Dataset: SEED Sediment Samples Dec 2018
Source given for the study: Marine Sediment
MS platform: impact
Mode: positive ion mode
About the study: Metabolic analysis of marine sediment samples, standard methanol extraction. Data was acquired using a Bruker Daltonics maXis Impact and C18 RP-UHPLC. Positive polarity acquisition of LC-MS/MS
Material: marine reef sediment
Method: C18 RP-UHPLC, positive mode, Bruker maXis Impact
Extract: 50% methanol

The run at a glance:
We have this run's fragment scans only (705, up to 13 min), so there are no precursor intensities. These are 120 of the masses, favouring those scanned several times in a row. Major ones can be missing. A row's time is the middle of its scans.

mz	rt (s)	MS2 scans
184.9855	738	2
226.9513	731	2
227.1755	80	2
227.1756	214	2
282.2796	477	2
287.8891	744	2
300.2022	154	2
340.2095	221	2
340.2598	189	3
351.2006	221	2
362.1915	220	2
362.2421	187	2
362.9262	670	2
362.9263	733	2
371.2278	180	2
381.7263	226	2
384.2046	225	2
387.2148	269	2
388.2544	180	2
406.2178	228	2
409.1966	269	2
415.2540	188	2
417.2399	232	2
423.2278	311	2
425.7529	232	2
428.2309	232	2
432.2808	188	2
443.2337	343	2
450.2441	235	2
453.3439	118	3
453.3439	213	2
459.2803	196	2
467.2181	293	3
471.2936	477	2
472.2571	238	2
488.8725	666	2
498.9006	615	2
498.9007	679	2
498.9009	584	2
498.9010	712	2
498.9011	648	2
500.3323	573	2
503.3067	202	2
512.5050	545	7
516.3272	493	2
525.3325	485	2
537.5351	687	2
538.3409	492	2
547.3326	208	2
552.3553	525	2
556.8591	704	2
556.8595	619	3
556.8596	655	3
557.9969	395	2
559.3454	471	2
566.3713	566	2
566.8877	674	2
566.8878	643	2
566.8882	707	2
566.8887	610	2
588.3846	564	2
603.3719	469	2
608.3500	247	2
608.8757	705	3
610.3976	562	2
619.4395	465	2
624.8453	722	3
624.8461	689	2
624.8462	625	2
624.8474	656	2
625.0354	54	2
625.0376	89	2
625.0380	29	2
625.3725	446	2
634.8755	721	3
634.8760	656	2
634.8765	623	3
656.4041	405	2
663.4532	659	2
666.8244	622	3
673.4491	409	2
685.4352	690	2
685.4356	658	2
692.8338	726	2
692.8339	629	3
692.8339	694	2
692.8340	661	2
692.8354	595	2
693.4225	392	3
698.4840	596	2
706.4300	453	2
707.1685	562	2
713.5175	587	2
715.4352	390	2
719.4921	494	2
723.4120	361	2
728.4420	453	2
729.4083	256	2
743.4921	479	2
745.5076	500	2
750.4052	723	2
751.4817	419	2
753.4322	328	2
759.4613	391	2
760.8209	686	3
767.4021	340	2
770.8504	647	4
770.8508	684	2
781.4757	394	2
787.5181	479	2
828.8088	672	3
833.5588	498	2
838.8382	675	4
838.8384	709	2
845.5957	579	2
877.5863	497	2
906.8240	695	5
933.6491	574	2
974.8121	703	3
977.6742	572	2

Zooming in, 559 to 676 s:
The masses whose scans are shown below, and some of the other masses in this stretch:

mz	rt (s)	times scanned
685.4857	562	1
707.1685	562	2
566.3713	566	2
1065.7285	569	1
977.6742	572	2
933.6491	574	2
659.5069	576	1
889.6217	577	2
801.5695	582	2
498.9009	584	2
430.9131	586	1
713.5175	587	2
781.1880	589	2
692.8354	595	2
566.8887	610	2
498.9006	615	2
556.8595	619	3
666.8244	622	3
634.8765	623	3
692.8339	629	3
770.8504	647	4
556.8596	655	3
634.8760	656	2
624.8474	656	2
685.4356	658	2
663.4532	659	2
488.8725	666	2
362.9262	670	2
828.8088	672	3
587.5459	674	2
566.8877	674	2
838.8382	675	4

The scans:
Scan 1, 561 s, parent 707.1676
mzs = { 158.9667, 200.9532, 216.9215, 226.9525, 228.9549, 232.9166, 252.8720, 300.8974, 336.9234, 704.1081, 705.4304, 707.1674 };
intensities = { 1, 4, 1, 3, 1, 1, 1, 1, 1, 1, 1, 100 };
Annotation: Likely siloxane background ion. A better scan would help confirm this.

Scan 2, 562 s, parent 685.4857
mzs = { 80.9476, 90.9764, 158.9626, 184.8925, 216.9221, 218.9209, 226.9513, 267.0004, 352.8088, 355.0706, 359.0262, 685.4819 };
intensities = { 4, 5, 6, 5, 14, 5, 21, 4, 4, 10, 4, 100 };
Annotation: Likely siloxane background ion. A better scan would help confirm this.

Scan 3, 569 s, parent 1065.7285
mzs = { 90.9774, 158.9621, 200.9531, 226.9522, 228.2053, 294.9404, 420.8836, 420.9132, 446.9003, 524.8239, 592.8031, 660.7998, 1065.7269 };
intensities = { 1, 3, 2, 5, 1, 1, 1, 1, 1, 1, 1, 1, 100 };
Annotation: Best ion formula, uncertain: C56H105O18+. Another ion of the same compound would help confirm this.

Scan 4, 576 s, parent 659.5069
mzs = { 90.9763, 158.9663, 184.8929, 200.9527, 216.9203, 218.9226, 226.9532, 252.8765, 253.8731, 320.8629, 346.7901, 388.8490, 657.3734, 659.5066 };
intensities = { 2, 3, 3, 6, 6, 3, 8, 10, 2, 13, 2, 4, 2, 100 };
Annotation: Likely inorganic or metal-containing ion.

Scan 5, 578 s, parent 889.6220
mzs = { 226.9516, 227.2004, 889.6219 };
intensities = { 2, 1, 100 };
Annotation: Best ion formula, uncertain: C46H90NaO14+. A better scan would help confirm this.

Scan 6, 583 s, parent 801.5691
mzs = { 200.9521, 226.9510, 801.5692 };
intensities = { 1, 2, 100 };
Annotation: Best ion formula, uncertain: C42H82NaO12+. Another ion of the same compound would help confirm this.

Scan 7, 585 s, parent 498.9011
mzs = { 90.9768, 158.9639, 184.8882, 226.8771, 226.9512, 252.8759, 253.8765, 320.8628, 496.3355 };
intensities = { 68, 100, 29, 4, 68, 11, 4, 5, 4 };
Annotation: Likely salt cluster ion.

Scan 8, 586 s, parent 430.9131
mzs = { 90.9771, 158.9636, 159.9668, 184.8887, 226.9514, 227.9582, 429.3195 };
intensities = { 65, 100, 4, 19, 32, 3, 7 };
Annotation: Likely salt cluster ion.

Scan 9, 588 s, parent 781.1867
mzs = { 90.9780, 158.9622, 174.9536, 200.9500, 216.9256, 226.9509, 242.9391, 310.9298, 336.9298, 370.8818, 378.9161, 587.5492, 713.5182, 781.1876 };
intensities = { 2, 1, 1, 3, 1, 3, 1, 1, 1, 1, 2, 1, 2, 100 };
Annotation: Likely siloxane background ion. A better scan would help confirm this.

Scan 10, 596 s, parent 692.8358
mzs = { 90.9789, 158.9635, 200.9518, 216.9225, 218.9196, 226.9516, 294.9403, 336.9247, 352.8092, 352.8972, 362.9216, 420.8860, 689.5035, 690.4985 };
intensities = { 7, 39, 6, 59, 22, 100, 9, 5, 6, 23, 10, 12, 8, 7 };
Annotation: Likely inorganic or metal-containing ion.

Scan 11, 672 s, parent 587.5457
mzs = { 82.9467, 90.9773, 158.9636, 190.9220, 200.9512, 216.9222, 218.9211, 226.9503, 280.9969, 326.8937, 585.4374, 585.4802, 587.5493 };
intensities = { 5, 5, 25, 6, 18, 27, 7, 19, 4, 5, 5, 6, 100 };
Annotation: Likely inorganic or metal-containing ion.

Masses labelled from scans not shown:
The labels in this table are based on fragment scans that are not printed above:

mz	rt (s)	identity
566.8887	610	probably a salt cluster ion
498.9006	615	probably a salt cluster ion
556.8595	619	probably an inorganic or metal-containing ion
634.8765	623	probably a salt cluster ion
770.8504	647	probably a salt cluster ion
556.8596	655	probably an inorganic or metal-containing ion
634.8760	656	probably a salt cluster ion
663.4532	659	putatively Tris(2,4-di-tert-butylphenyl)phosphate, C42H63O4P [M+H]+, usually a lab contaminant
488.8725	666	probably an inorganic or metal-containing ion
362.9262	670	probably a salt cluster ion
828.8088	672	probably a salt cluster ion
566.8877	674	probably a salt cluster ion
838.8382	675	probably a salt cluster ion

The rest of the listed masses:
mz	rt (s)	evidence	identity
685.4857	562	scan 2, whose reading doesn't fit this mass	unlabelled
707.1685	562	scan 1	probably a siloxane background ion
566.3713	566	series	probably an ethoxylated polymer, in a series with steps of C2H4O
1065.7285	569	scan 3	tentatively C56H105O18+, in a PEG-type series, so probably a contaminant
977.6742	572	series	probably an ethoxylated polymer, in a series with steps of C2H4O
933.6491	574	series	probably an ethoxylated polymer, in a series with steps of C2H4O
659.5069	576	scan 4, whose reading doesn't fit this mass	unlabelled
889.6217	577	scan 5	tentatively C46H90NaO14+, in a PEG-type series, so probably a contaminant
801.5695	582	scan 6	tentatively C42H82NaO12+, in a PEG-type series, so probably a contaminant
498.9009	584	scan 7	probably a salt cluster ion
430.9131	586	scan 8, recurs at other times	probably a salt cluster ion (perhaps background, or a peak's tail)
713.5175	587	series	probably an ethoxylated polymer, in a series with steps of C2H4O
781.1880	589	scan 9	probably a siloxane background ion
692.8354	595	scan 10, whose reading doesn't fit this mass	unlabelled
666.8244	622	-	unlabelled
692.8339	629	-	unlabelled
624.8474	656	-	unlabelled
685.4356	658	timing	probably [M+Na]+ of the molecule that gives 663.4532 (putatively Tris(2,4-di-tert-butylphenyl)phosphate), usually a lab contaminant
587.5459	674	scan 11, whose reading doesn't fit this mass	unlabelled

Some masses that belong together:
- At 659 s, 2 masses probably come from one molecule, putatively Tris(2,4-di-tert-butylphenyl)phosphate (C42H63O4P), usually a lab contaminant: 663.4532 [M+H]+ and 685.4356 [M+Na]+.